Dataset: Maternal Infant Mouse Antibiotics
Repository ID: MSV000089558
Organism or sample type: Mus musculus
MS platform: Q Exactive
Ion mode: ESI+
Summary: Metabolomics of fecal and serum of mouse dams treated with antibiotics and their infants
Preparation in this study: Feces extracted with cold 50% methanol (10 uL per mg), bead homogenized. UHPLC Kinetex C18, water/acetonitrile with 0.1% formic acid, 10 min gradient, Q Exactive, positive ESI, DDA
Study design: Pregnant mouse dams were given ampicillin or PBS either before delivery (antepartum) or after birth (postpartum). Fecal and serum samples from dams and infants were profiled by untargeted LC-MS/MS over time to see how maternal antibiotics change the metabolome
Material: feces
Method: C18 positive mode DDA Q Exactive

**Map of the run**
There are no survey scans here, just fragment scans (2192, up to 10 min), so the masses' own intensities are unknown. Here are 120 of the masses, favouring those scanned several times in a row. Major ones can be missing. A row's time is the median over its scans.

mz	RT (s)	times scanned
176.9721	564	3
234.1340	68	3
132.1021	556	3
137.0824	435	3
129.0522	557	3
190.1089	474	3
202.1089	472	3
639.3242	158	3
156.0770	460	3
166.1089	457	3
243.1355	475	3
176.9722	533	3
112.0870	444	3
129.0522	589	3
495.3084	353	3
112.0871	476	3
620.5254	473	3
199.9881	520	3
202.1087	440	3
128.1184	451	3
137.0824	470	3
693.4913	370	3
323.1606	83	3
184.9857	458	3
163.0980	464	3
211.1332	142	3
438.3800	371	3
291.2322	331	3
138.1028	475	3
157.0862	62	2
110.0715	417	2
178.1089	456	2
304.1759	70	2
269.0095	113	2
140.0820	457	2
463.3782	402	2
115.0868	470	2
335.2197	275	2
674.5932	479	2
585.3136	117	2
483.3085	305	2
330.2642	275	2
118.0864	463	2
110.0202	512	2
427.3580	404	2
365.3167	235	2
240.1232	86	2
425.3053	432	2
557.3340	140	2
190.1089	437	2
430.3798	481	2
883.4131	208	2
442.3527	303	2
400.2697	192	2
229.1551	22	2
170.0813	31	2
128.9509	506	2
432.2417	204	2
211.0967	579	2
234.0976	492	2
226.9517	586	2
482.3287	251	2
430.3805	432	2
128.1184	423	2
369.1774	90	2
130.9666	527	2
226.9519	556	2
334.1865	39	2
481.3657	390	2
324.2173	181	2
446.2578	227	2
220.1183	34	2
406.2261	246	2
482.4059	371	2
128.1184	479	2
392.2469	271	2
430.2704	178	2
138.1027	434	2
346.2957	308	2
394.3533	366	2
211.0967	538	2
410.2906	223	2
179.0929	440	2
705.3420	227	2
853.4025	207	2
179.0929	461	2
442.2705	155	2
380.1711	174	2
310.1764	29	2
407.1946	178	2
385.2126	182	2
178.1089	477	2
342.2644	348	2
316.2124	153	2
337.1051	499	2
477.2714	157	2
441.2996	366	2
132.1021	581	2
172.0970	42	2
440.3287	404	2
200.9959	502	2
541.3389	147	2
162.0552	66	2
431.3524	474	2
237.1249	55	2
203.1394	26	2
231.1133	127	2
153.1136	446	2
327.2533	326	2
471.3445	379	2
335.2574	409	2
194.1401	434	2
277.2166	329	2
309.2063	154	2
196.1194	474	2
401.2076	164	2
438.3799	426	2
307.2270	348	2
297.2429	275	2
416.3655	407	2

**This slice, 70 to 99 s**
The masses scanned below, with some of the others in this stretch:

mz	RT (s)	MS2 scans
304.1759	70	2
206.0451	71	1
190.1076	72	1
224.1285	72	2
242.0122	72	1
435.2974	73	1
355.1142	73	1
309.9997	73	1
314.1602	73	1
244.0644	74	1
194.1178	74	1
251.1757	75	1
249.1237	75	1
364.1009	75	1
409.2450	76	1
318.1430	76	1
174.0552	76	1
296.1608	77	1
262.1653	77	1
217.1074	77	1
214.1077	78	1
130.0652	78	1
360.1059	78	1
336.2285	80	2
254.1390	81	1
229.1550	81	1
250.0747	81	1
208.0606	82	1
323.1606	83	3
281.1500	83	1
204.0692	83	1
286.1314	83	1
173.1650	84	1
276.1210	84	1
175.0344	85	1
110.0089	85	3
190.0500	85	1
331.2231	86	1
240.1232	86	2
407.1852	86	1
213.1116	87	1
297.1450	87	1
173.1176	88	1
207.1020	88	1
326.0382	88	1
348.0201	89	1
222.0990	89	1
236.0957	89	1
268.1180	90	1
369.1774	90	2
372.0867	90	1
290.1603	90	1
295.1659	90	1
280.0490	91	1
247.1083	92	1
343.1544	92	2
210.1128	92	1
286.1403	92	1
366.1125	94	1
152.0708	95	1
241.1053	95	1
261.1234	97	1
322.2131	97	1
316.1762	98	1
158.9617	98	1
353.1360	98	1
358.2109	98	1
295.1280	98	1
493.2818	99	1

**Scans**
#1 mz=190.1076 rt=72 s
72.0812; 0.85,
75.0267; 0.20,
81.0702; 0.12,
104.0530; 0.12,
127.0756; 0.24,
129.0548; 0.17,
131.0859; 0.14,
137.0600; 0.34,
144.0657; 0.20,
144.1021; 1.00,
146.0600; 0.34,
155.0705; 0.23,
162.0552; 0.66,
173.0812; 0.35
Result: The ion is C8H16NO4+. Class: Carboxylic acids and derivatives.
Assigned peaks: m/z 173.0812 C8H13O4+ (loss of NH3); m/z 155.0705 C8H11O3+ (loss of H2O + NH3); m/z 144.1021 C7H14NO2+ (loss of CH2O2); m/z 144.0657 C6H10NO3+ (loss of C2H6O); m/z 137.0600 C8H9O2+ (loss of 2 H2O + NH3); m/z 129.0548 C6H9O3+ (loss of C2H7NO); m/z 127.0756 C7H11O2+ (loss of CH5NO2); m/z 81.0702 C6H9+ (loss of C2H7NO4); m/z 72.0812 C4H10N+ (loss of C4H6O4)

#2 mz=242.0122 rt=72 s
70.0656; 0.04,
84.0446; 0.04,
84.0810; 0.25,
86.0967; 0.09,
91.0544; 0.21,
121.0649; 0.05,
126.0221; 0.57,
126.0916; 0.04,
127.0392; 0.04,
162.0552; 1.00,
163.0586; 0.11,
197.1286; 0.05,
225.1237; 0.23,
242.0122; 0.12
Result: Likely formula C9H7NO5S ([M+H]+, ion C9H8NO5S+).
Assigned peaks: m/z 242.0122 precursor; m/z 162.0552 C9H8NO2+ (loss of SO3); m/z 91.0544 C7H7+ (loss of C2HNO5S)

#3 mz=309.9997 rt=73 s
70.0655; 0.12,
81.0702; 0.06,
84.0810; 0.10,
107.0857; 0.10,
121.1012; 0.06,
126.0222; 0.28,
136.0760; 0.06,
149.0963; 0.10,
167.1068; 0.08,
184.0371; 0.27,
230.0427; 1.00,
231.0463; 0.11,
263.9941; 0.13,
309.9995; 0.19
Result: Best ion formula, uncertain: C10H9NNaO7S+. Another ion of the same compound would help confirm this.
Assigned peaks: m/z 309.9995 precursor; m/z 263.9941 C9H7NNaO5S+ (loss of CH2O2); m/z 230.0427 C10H9NNaO4+ (loss of SO3); m/z 184.0371 C9H7NNaO2+ (loss of CH2O5S)

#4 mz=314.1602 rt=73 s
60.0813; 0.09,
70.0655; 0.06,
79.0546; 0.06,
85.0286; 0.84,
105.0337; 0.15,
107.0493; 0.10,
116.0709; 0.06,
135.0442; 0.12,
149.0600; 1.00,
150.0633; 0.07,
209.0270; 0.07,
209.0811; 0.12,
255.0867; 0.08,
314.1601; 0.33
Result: The ion is C15H24NO6+. Class: Fatty Acyls.
Assigned peaks: m/z 314.1601 precursor; m/z 255.0867 C12H15O6+ (loss of C3H9N); m/z 209.0811 C11H13O4+ (loss of C4H11NO2); m/z 149.0600 C9H9O2+ (loss of C6H15NO4); m/z 135.0442 C8H7O2+ (loss of C7H17NO4); m/z 116.0709 C5H10NO2+ (loss of C10H14O4); m/z 107.0493 C7H7O+; m/z 105.0337 C7H5O+; m/z 85.0286 C4H5O2+; m/z 79.0546 C6H7+; m/z 70.0655 C4H8N+; m/z 60.0813 C3H10N+

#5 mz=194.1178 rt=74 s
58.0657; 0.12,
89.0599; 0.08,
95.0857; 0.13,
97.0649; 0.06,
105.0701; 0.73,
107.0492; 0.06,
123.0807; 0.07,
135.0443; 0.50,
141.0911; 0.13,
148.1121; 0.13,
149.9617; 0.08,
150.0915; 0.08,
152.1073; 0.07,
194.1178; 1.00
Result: The ion is C11H16NO2+.
Assigned peaks: m/z 194.1178 precursor; m/z 152.1073 C9H14NO+ (loss of C2H2O); m/z 150.0915 C9H12NO+ (loss of C2H4O); m/z 148.1121 C10H14N+ (loss of CH2O2); m/z 141.0911 C8H13O2+ (loss of C3H3N); m/z 135.0443 C8H7O2+ (loss of C3H9N); m/z 123.0807 C8H11O+ (loss of C3H5NO); m/z 107.0492 C7H7O+ (loss of C4H9NO); m/z 105.0701 C8H9+ (loss of C3H7NO2); m/z 97.0649 C6H9O+ (loss of C5H7NO); m/z 95.0857 C7H11+ (loss of C4H5NO2); m/z 58.0657 C3H8N+ (loss of C8H8O2)

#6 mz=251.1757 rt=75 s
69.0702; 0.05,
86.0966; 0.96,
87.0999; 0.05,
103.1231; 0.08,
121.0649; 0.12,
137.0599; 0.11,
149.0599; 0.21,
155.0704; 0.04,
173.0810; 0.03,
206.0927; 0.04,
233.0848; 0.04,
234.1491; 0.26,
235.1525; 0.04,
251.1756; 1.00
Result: Likely formula C14H22N2O2 ([M+H]+, ion C14H23N2O2+).
Assigned peaks: m/z 251.1756 precursor; m/z 234.1491 C14H20NO2+ (loss of NH3); m/z 149.0599 C9H9O2+ (loss of C5H14N2); m/z 137.0599 C8H9O2+ (loss of C6H14N2); m/z 121.0649 C8H9O+ (loss of C6H14N2O); m/z 103.1231 C5H15N2+ (loss of C9H8O2); m/z 86.0966 C5H12N+ (loss of C9H11NO2); m/z 69.0702 C5H9+ (loss of C9H14N2O2)
Possible structures for C14H22N2O2 [M+H]+ (probability): NCCCCCNC(=O)CCc1ccccc1O (in silico), p=0.14; NCCCCCNC(=O)CCc1ccc(O)cc1 (in silico), p=0.07; other, p=0.79

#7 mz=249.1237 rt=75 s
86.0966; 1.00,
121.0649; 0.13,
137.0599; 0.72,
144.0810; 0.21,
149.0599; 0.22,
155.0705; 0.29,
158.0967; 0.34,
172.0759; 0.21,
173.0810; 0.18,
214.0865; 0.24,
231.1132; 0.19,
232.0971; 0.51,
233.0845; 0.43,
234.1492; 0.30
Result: The ion is C13H17N2O3+.
Assigned peaks: m/z 232.0971 C13H14NO3+ (loss of NH3); m/z 231.1132 C13H15N2O2+ (loss of H2O); m/z 214.0865 C13H12NO2+ (loss of H2O + NH3); m/z 172.0759 C11H10NO+ (loss of C2H7NO2); m/z 158.0967 C11H12N+ (loss of C2H5NO3); m/z 155.0705 C8H11O3+ (loss of C5H6N2); m/z 149.0599 C9H9O2+ (loss of C4H8N2O); m/z 144.0810 C10H10N+ (loss of C3H7NO3); m/z 137.0599 C8H9O2+ (loss of C5H8N2O); m/z 121.0649 C8H9O+ (loss of C5H8N2O2); m/z 86.0966 C5H12N+ (loss of C8H5NO3)

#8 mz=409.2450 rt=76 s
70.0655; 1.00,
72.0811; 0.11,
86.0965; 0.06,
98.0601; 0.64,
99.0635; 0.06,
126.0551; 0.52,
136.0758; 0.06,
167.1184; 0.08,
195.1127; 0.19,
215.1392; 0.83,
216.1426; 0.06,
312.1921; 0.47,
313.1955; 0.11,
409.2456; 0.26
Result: Likely formula C20H32N4O5 ([M+H]+, ion C20H33N4O5+). Class: Polypeptides.
Assigned peaks: m/z 409.2456 precursor; m/z 312.1921 C15H26N3O4+ (loss of C5H7NO); m/z 215.1392 C10H19N2O3+ (loss of C10H14N2O2); m/z 195.1127 C10H15N2O2+; m/z 167.1184 C9H15N2O+; m/z 136.0758 C8H10NO+; m/z 126.0551 C6H8NO2+; m/z 98.0601 C5H8NO+; m/z 86.0965 C5H12N+; m/z 72.0811 C4H10N+; m/z 70.0655 C4H8N+
Possible structures for C20H32N4O5 [M+H]+ (probability): CC(C)C(NC(=O)C1CCCN1C(=O)C1CCCN1C(=O)C1CCCN1)C(=O)O (in silico), p=0.22; other, p=0.78

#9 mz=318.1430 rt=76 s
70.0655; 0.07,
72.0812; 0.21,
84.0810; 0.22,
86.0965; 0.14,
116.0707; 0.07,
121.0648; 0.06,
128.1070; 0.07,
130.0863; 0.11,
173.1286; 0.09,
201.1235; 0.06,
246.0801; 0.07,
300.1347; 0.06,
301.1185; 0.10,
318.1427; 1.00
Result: The ion is C14H21N3NaO4+. Another ion of the same compound would help confirm this.
Assigned peaks: m/z 318.1427 precursor; m/z 201.1235 C9H17N2O3+ (loss of C5H4NNaO); m/z 173.1286 C8H17N2O2+ (loss of C6H4NNaO2); m/z 130.0863 C6H12NO2+ (loss of C8H9N2NaO2); m/z 128.1070 C7H14NO+ (loss of C7H7N2NaO3); m/z 121.0648 C8H9O+ (loss of C6H12N3NaO3); m/z 116.0707 C5H10NO2+; m/z 86.0965 C5H12N+; m/z 84.0810 C5H10N+; m/z 72.0812 C4H10N+; m/z 70.0655 C4H8N+

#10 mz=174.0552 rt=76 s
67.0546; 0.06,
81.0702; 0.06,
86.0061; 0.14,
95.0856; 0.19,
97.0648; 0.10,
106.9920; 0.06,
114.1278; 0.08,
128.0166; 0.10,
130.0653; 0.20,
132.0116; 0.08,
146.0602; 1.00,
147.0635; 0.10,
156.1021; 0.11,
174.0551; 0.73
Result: Likely formula C10H7NO2 ([M+H]+, ion C10H8NO2+). This scan alone may not settle the call.
Assigned peaks: m/z 174.0551 precursor; m/z 146.0602 C9H8NO+ (loss of CO); m/z 130.0653 C9H8N+ (loss of CO2)
Possible structures for C10H7NO2 [M+H]+ (probability): 2-quinolinecarboxylic acid, O=C(O)c1ccc2ccccc2n1, p=0.17; other, p=0.83

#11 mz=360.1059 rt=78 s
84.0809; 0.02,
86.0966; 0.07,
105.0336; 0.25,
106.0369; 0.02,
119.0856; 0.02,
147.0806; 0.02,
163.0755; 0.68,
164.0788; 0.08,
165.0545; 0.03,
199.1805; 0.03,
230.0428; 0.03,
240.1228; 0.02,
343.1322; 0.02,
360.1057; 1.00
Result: Likely formula C16H19NO7 ([M+Na]+, ion C16H19NNaO7+). Another ion of the same compound would help confirm this.
Assigned peaks: m/z 360.1057 precursor; m/z 230.0428 C10H9NNaO4+ (loss of C6H10O3); m/z 165.0545 C9H9O3+ (loss of C7H10NNaO4); m/z 163.0755 C10H11O2+ (loss of C6H8NNaO5); m/z 105.0336 C7H5O+; m/z 86.0966 C5H12N+

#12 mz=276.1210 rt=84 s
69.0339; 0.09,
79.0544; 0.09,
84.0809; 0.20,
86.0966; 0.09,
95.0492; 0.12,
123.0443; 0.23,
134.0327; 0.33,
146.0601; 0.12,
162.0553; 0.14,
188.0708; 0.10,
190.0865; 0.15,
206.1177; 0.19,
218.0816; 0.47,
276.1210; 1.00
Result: Likely formula C13H19NO4 ([M+Na]+, ion C13H19NNaO4+). Class: Phenols. Another ion of the same compound would help confirm this.
Assigned peaks: m/z 276.1210 precursor; m/z 206.1177 C12H16NO2+ (loss of CH3NaO2); m/z 190.0865 C11H12NO2+; m/z 188.0708 C11H10NO2+; m/z 162.0553 C9H8NO2+; m/z 146.0601 C9H8NO+; m/z 123.0443 C7H7O2+ (loss of C6H12NNaO2); m/z 95.0492 C6H7O+ (loss of C7H12NNaO3); m/z 86.0966 C5H12N+ (loss of C8H7NaO4); m/z 84.0809 C5H10N+ (loss of C8H9NaO4); m/z 79.0544 C6H7+ (loss of C7H12NNaO4); m/z 69.0339 C4H5O+

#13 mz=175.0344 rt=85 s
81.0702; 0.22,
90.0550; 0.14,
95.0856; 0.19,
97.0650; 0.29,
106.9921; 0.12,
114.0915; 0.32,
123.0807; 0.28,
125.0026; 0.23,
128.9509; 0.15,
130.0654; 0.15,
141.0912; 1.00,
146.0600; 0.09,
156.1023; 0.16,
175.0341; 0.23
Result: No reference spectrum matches. Formula: undetermined.

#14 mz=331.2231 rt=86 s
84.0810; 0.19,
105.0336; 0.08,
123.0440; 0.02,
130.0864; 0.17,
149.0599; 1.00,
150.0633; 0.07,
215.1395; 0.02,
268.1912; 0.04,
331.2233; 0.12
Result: Best ion formula, uncertain: C16H31N2O5+. The call may need more than this one scan.
Assigned peaks: m/z 331.2233 precursor; m/z 149.0599 C9H9O2+; m/z 130.0864 C6H12NO2+; m/z 105.0336 C7H5O+; m/z 84.0810 C5H10N+
Possible structures for C16H30N2O5 [M+H]+ (probability): NC(CCCCNC(=O)CCCCCCCCC(=O)O)C(=O)O (in silico), p=0.06; NCCCCC(NC(=O)CCCCCCCCC(=O)O)C(=O)O (in silico), p=0.04; other, p=0.90

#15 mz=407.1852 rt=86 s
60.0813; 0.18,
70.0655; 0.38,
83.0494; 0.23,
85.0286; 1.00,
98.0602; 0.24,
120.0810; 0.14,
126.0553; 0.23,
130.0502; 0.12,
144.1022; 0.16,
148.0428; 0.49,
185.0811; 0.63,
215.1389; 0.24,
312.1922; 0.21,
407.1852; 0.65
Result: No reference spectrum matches. Ranked ion formulas (unconfirmed): C17H31N2O7S+, score 0.56. If C17H31N2O7S+: fragments: 215.1389 C10H19N2O3+, 185.0811 C9H13O4+, 148.0428 C5H10NO2S+, 144.1022 C7H14NO2+, 130.0502 C5H8NO3+, 126.0553 C6H8NO2+, 120.0810 C8H10N+, 98.0602 C5H8NO+, 85.0286 C4H5O2+, 83.0494 C5H7O+, 70.0655 C4H8N+, 60.0813 C3H10N+.

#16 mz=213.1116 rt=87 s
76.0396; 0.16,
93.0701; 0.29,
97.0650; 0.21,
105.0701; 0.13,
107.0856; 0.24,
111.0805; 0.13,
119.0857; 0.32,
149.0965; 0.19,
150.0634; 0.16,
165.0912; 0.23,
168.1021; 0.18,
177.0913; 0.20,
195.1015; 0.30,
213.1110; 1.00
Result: The ion is C11H17O4+.
Assigned peaks: m/z 213.1110 precursor; m/z 195.1015 C11H15O3+ (loss of H2O); m/z 177.0913 C11H13O2+ (loss of 2 H2O); m/z 165.0912 C10H13O2+ (loss of CH4O2); m/z 149.0965 C10H13O+ (loss of CH2O2 + H2O); m/z 119.0857 C9H11+ (loss of C2H6O4); m/z 111.0805 C7H11O+ (loss of C4H6O3); m/z 107.0856 C8H11+ (loss of C3H6O4); m/z 105.0701 C8H9+ (loss of C3H8O4); m/z 97.0650 C6H9O+ (loss of C5H8O3); m/z 93.0701 C7H9+ (loss of C4H8O4)

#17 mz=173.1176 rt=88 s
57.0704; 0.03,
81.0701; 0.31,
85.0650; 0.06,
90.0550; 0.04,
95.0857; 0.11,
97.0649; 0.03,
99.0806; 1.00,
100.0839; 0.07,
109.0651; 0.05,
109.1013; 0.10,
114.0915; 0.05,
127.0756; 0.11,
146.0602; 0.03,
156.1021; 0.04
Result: The ion is C9H17O3+.
Assigned peaks: m/z 127.0756 C7H11O2+ (loss of C2H6O); m/z 109.1013 C8H13+ (loss of CH2O2 + H2O); m/z 109.0651 C7H9O+; m/z 99.0806 C6H11O+ (loss of C3H6O2); m/z 95.0857 C7H11+ (loss of C2H6O3); m/z 85.0650 C5H9O+ (loss of C4H8O2); m/z 81.0701 C6H9+ (loss of C3H8O3)

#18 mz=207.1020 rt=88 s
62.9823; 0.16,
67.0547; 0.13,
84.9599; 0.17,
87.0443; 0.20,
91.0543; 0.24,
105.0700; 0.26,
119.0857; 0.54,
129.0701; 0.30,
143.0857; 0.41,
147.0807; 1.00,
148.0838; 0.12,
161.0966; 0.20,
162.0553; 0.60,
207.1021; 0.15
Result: The ion is C12H15O3+.
Assigned peaks: m/z 207.1021 precursor; m/z 161.0966 C11H13O+ (loss of CH2O2); m/z 147.0807 C10H11O+ (loss of C2H4O2); m/z 143.0857 C11H11+ (loss of CH2O2 + H2O); m/z 129.0701 C10H9+ (loss of C2H6O3); m/z 119.0857 C9H11+ (loss of C3H4O3); m/z 105.0700 C8H9+ (loss of C4H6O3); m/z 91.0543 C7H7+ (loss of C5H8O3); m/z 87.0443 C4H7O2+ (loss of C8H8O); m/z 67.0547 C5H7+ (loss of C7H8O3)
Possible structures for C12H14O3 [M+H]+ (probability): CC(=O)C=CC=CC=CC1CCC(=O)O1 (in silico), p=0.06; 1,5,5a,6,7,8a,9,9a-octahydroazuleno[6,7-b]furan-2,8-dione, O=C1CC2CC3C(=O)CCC3CC=C2O1, p=0.06; other, p=0.88

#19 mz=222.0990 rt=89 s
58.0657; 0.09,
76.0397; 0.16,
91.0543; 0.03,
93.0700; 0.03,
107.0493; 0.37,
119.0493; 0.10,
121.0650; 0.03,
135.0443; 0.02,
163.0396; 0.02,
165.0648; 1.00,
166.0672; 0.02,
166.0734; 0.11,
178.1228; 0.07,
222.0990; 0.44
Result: The ion is C9H12N5O2+. Class: Pteridines and derivatives.
Assigned peaks: m/z 222.0990 precursor; m/z 166.0734 C6H8N5O+ (loss of C3H4O); m/z 165.0648 C6H7N5O+•; m/z 76.0397 C2H6NO2+ (loss of C7H6N4); m/z 58.0657 C3H8N+ (loss of C6H4N4O2)

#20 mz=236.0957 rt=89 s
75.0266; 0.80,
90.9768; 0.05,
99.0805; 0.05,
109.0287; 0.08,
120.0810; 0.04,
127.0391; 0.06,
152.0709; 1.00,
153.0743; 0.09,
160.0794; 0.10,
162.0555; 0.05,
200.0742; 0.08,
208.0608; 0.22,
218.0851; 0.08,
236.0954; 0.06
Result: Likely formula C9H17NO4S ([M+H]+, ion C9H18NO4S+).
Assigned peaks: m/z 236.0954 precursor; m/z 218.0851 C9H16NO3S+ (loss of H2O); m/z 200.0742 C9H14NO2S+ (loss of 2 H2O); m/z 160.0794 C7H14NOS+ (loss of C2H4O3); m/z 152.0709 C8H10NO2+; m/z 127.0391 C6H7O3+; m/z 120.0810 C8H10N+; m/z 109.0287 C6H5O2+; m/z 99.0805 C6H11O+ (loss of C3H7NO3S); m/z 75.0266 C3H7S+ (loss of C6H11NO4)
Possible structures for C9H17NO4S [M+H]+ (probability): CSCCNC(=O)CC(C)(O)CC(=O)O (in silico), p=0.12; other, p=0.88

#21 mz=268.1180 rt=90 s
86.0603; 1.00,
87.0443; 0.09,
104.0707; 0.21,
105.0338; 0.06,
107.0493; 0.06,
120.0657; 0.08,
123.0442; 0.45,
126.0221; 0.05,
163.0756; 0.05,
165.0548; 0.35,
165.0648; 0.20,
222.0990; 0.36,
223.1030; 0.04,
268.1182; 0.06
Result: Likely formula C13H17NO5 ([M+H]+, ion C13H18NO5+). Class: Carboxylic acids and derivatives.
Assigned peaks: m/z 268.1182 precursor; m/z 165.0548 C9H9O3+ (loss of C4H9NO2); m/z 163.0756 C10H11O2+ (loss of C3H7NO3); m/z 123.0442 C7H7O2+ (loss of C6H11NO3); m/z 120.0657 C4H10NO3+ (loss of C9H8O2); m/z 107.0493 C7H7O+ (loss of C6H11NO4); m/z 105.0338 C7H5O+ (loss of C6H13NO4); m/z 104.0707 C4H10NO2+ (loss of C9H8O3); m/z 87.0443 C4H7O2+ (loss of C9H11NO3); m/z 86.0603 C4H8NO+ (loss of C9H10O4)
Possible structures for C13H17NO5 [M+H]+ (probability): O=C(O)CCCNC(=O)CCc1ccc(O)c(O)c1 (in silico), p=0.22; other, p=0.78

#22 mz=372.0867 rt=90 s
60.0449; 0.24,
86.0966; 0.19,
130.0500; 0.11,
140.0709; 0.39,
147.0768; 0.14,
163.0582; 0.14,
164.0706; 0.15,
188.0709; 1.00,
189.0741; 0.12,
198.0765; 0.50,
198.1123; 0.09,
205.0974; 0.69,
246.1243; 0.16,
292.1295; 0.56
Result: Likely formula C14H17N3O7S ([M+H]+, ion C14H18N3O7S+). Class: Carboxylic acids and derivatives.
Assigned peaks: m/z 292.1295 C14H18N3O4+ (loss of SO3); m/z 246.1243 C13H16N3O2+ (loss of CH2O5S); m/z 205.0974 C11H13N2O2+ (loss of C3H5NO5S); m/z 198.1123 C10H16NO3+ (loss of C4H2N2O4S); m/z 198.0765 C9H12NO4+ (loss of C5H6N2O3S); m/z 188.0709 C11H10NO2+ (loss of C3H8N2O5S); m/z 164.0706 C9H10NO2+; m/z 163.0582 C10H11S+; m/z 147.0768 C5H11N2O3+; m/z 140.0709 C7H10NO2+; m/z 130.0500 C5H8NO3+; m/z 86.0966 C5H12N+; m/z 60.0449 C2H6NO+
Possible structures for C14H17N3O7S [M+H]+ (probability): NC(COS(=O)(=O)O)C(=O)NC(Cc1c[nH]c2ccccc12)C(=O)O (in silico), p=0.21; other, p=0.79

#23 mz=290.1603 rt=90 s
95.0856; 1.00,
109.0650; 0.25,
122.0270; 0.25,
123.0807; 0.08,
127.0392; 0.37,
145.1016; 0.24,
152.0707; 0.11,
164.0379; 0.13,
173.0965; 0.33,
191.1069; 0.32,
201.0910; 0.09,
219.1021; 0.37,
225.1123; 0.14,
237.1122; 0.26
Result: Likely formula C13H20O6 ([M+NH4]+, ion C13H24NO6+).
Assigned peaks: m/z 237.1122 C13H17O4+ (loss of 2 H2O + NH3); m/z 225.1123 C12H17O4+; m/z 219.1021 C13H15O3+; m/z 201.0910 C13H13O2+; m/z 191.1069 C12H15O2+; m/z 173.0965 C12H13O+; m/z 152.0707 C8H10NO2+; m/z 145.1016 C11H13+; m/z 127.0392 C6H7O3+ (loss of C7H17NO3); m/z 123.0807 C8H11O+ (loss of C5H13NO5); m/z 109.0650 C7H9O+ (loss of C6H15NO5); m/z 95.0856 C7H11+ (loss of C6H13NO6)

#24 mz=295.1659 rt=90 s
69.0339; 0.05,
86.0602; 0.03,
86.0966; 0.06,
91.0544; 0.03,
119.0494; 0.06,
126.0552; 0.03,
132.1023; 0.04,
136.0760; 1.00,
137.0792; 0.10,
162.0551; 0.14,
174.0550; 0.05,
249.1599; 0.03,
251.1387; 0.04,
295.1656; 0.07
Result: Level 3: C15H22N2O4 | [M+H]+ | H-Tyr-Leu-OH or isomer | C(c1ccc(O)cc1)C(N)C(=O)NC(CC(C)C)C(=O)O Could also be H-Tyr-Ile-OH (CCC(C)C(NC(=O)C(N)Cc1ccc(O)cc1)C(=O)O). Compound class: Organic acids and derivatives > Carboxylic acids and derivatives.
Assigned peaks: m/z 295.1656 precursor; m/z 249.1599 C14H21N2O2+ (loss of CH2O2); m/z 136.0760 C8H10NO+ (loss of C7H13NO3); m/z 132.1023 C6H14NO2+ (loss of C9H9NO2); m/z 119.0494 C8H7O+ (loss of C7H16N2O3); m/z 91.0544 C7H7+; m/z 86.0966 C5H12N+

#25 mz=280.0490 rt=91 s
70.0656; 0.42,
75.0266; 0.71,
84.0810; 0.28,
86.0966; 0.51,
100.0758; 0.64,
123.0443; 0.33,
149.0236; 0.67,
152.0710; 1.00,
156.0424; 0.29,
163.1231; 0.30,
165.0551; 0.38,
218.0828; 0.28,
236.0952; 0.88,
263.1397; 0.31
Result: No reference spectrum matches. Formula: undetermined. Small ions: 152.0710 C8H10NO2+, 123.0443 C7H7O2+, 100.0758 C5H10NO+, 86.0966 C5H12N+, 84.0810 C5H10N+, 70.0656 C4H8N+.

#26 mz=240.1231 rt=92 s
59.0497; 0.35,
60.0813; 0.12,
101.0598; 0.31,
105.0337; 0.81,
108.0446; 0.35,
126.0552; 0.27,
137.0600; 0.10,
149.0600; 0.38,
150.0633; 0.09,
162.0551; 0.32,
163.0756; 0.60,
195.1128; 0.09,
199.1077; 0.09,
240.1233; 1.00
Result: Best ion formula, uncertain: C12H18NO4+.
Assigned peaks: m/z 240.1233 precursor; m/z 163.0756 C10H11O2+ (loss of C2H7NO2); m/z 162.0551 C9H8NO2+; m/z 149.0600 C9H9O2+ (loss of C3H9NO2); m/z 137.0600 C8H9O2+ (loss of C4H9NO2); m/z 126.0552 C6H8NO2+ (loss of C6H10O2); m/z 108.0446 C6H6NO+ (loss of C6H12O3); m/z 105.0337 C7H5O+ (loss of C5H13NO3); m/z 101.0598 C5H9O2+ (loss of C7H9NO2); m/z 60.0813 C3H10N+ (loss of C9H8O4); m/z 59.0497 C3H7O+ (loss of C9H11NO3)

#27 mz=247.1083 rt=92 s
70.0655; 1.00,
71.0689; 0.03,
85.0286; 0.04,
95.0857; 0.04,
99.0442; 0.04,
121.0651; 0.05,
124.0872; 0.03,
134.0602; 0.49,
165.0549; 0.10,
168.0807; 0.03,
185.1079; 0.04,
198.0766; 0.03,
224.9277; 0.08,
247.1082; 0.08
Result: The ion is C13H15N2O3+.
Assigned peaks: m/z 247.1082 precursor; m/z 165.0549 C9H9O3+ (loss of C4H6N2); m/z 134.0602 C8H8NO+ (loss of C5H7NO2); m/z 121.0651 C8H9O+ (loss of C5H6N2O2); m/z 95.0857 C7H11+ (loss of C6H4N2O3); m/z 70.0655 C4H8N+ (loss of C9H7NO3)

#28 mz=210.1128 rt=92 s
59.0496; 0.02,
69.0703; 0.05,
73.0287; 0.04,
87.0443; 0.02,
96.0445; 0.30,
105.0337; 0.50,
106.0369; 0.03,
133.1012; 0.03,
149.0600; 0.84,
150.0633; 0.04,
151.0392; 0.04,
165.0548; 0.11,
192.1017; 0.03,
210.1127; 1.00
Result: The ion is C11H16NO3+.
Assigned peaks: m/z 210.1127 precursor; m/z 192.1017 C11H14NO2+ (loss of H2O); m/z 165.0548 C9H9O3+ (loss of C2H7N); m/z 151.0392 C8H7O3+ (loss of C3H9N); m/z 149.0600 C9H9O2+ (loss of C2H7NO); m/z 105.0337 C7H5O+ (loss of C4H11NO2); m/z 96.0445 C5H6NO+ (loss of C6H10O2); m/z 73.0287 C3H5O2+ (loss of C8H11NO); m/z 69.0703 C5H9+ (loss of C6H7NO3)
Possible structures for C11H15NO3 [M+H]+ (probability): N,N-bis(2-hydroxyethyl)benzamide, O=C(c1ccccc1)N(CCO)CCO, p=0.22; other, p=0.78

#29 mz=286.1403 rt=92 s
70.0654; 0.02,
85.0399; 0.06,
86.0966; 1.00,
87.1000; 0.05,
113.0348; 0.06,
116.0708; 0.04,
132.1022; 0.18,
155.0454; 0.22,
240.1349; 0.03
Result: Likely formula C12H19N3O5 ([M+H]+, ion C12H20N3O5+). Class: Carboxylic acids and derivatives.
Assigned peaks: m/z 155.0454 C6H7N2O3+ (loss of C6H13NO2); m/z 132.1022 C6H14NO2+ (loss of C6H6N2O3); m/z 116.0708 C5H10NO2+ (loss of C7H10N2O3); m/z 113.0348 C4H5N2O2+ (loss of C8H15NO3); m/z 86.0966 C5H12N+; m/z 85.0399 C3H5N2O+
Possible structures for C12H19N3O5 [M+H]+ (probability): CC(C)CC(NC(=O)CCC1NC(=O)NC1=O)C(=O)O, p=0.26; other, p=0.74

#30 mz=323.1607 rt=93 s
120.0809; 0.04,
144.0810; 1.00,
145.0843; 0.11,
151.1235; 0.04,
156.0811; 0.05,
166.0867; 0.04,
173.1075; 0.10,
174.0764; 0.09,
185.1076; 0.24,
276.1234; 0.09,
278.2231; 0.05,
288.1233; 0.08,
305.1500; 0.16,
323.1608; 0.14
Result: Likely formula C16H22N2O5 ([M+H]+, ion C16H23N2O5+).
Assigned peaks: m/z 323.1608 precursor; m/z 305.1500 C16H21N2O4+ (loss of H2O); m/z 288.1233 C16H18NO4+ (loss of H2O + NH3); m/z 276.1234 C15H18NO4+ (loss of CH5NO); m/z 185.1076 C12H13N2+ (loss of C4H10O5); m/z 174.0764 C7H12NO4+ (loss of C9H11NO); m/z 173.1075 C11H13N2+ (loss of C5H10O5); m/z 156.0811 C11H10N+ (loss of C5H13NO5); m/z 151.1235 C9H15N2+ (loss of C7H8O5); m/z 144.0810 C10H10N+ (loss of C6H13NO5)
Possible structures for C16H22N2O5 [M+H]+ (probability): OCC1OC(O)C(NCCc2c[nH]c3ccccc23)C(O)C1O (in silico), p=0.07; NCCc1cn(C2OC(CO)C(O)C(O)C2O)c2ccccc12, p=0.06; OCC1OC(NCCc2c[nH]c3ccccc23)C(O)C(O)C1O (in silico), p=0.03; other, p=0.84

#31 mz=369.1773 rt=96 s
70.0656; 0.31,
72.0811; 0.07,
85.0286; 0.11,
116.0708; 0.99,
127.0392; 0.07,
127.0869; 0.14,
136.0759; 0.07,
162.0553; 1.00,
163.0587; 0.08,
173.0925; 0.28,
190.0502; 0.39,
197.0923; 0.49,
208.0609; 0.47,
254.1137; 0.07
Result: Best ion formula, uncertain: C16H25N4O6+.
Assigned peaks: m/z 254.1137 C11H16N3O4+ (loss of C5H9NO2); m/z 208.0609 C10H10NO4+ (loss of C6H15N3O2); m/z 197.0923 C9H13N2O3+ (loss of C7H12N2O3); m/z 190.0502 C10H8NO3+ (loss of C6H17N3O3); m/z 173.0925 C7H13N2O3+ (loss of C9H12N2O3); m/z 162.0553 C9H8NO2+; m/z 136.0759 C8H10NO+; m/z 127.0869 C6H11N2O+; m/z 127.0392 C6H7O3+; m/z 116.0708 C5H10NO2+; m/z 85.0286 C4H5O2+; m/z 72.0811 C4H10N+; m/z 70.0656 C4H8N+

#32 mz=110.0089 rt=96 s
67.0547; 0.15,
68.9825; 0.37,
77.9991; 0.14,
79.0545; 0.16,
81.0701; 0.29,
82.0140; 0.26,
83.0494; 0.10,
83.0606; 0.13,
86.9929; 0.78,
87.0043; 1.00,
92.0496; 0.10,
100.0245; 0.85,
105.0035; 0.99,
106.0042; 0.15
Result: Probably not a sample metabolite as such: magnesium adduct ion, MgC3H4NO2+.

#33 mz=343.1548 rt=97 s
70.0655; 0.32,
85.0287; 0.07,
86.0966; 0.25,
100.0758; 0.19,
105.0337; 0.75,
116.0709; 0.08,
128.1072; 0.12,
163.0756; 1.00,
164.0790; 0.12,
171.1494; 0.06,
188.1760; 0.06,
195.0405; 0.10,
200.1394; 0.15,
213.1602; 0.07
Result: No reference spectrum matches. Formula: undetermined. Small ions: 171.1494 C9H19N2O+, 128.1072 C7H14NO+, 116.0709 C5H10NO2+, 100.0758 C5H10NO+, 86.0966 C5H12N+, 85.0287 C4H5O2+, 70.0655 C4H8N+.

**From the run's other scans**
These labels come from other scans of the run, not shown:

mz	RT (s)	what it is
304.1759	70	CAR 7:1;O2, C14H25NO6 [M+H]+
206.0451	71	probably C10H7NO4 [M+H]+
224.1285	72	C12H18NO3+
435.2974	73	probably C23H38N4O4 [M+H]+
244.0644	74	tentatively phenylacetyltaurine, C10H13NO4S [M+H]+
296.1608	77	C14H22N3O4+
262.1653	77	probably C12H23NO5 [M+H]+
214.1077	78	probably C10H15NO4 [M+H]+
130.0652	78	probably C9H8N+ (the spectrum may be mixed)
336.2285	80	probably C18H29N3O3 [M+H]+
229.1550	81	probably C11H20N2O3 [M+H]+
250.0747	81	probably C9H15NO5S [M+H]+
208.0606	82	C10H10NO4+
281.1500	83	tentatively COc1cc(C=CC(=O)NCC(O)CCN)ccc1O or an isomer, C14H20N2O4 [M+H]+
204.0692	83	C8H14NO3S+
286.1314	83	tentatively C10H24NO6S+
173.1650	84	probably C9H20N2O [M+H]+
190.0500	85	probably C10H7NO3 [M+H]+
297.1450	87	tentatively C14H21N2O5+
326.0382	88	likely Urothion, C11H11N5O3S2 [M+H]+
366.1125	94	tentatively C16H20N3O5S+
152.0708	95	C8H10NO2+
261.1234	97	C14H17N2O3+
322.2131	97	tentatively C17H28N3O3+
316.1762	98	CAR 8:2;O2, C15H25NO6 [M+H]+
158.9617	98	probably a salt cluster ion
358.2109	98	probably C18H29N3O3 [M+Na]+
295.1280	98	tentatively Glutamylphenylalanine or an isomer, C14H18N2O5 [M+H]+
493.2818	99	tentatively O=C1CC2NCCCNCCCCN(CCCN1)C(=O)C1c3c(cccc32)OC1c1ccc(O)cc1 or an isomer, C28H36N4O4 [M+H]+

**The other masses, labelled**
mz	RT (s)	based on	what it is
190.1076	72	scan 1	C8H16NO4+
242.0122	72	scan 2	probably C9H7NO5S [M+H]+
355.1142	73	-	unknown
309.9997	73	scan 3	tentatively C10H9NNaO7S+
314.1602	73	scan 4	C15H24NO6+
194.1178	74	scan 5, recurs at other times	C11H16NO2+ (perhaps background, or a peak's tail)
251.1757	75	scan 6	probably C14H22N2O2 [M+H]+
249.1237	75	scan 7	C13H17N2O3+
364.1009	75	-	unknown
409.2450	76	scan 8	probably C20H32N4O5 [M+H]+
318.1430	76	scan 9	probably C14H21N3NaO4+
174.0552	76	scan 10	probably C10H7NO2 [M+H]+
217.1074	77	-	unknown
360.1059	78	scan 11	probably C16H19NO7 [M+Na]+
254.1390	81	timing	probably [M+H]+ of the molecule that gives 276.1210 (C13H19NO4)
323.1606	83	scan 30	probably C16H22N2O5 [M+H]+
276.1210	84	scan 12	probably C13H19NO4 [M+Na]+
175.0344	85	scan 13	unknown
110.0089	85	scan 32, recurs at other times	probably a magnesium adduct ion (perhaps background, or a peak's tail)
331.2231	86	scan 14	tentatively C16H31N2O5+
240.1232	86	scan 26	tentatively C12H18NO4+
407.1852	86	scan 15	unknown
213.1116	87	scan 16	C11H17O4+
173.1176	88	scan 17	C9H17O3+
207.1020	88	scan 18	C12H15O3+
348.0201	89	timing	probably [M+Na]+ of the molecule that gives 326.0382 (likely Urothion)
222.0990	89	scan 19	C9H12N5O2+
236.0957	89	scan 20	probably C9H17NO4S [M+H]+
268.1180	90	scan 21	probably C13H17NO5 [M+H]+
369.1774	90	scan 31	tentatively C16H25N4O6+
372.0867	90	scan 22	probably C14H17N3O7S [M+H]+
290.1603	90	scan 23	probably C13H20O6 [M+NH4]+
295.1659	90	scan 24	tentatively H-Tyr-Leu-OH or an isomer, C15H22N2O4 [M+H]+
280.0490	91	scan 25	unknown
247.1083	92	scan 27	C13H15N2O3+
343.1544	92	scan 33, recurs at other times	unknown (perhaps background, or a peak's tail)
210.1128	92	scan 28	C11H16NO3+
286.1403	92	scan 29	probably C12H19N3O5 [M+H]+
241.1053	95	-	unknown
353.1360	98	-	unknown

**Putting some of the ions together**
- At 84 s, 2 masses probably come from one molecule, C13H19NO4: 276.1210 [M+Na]+ and 254.1390 [M+H]+.
- At 88 s, 2 masses probably come from one molecule, likely Urothion (C11H11N5O3S2): 326.0382 [M+H]+ and 348.0201 [M+Na]+.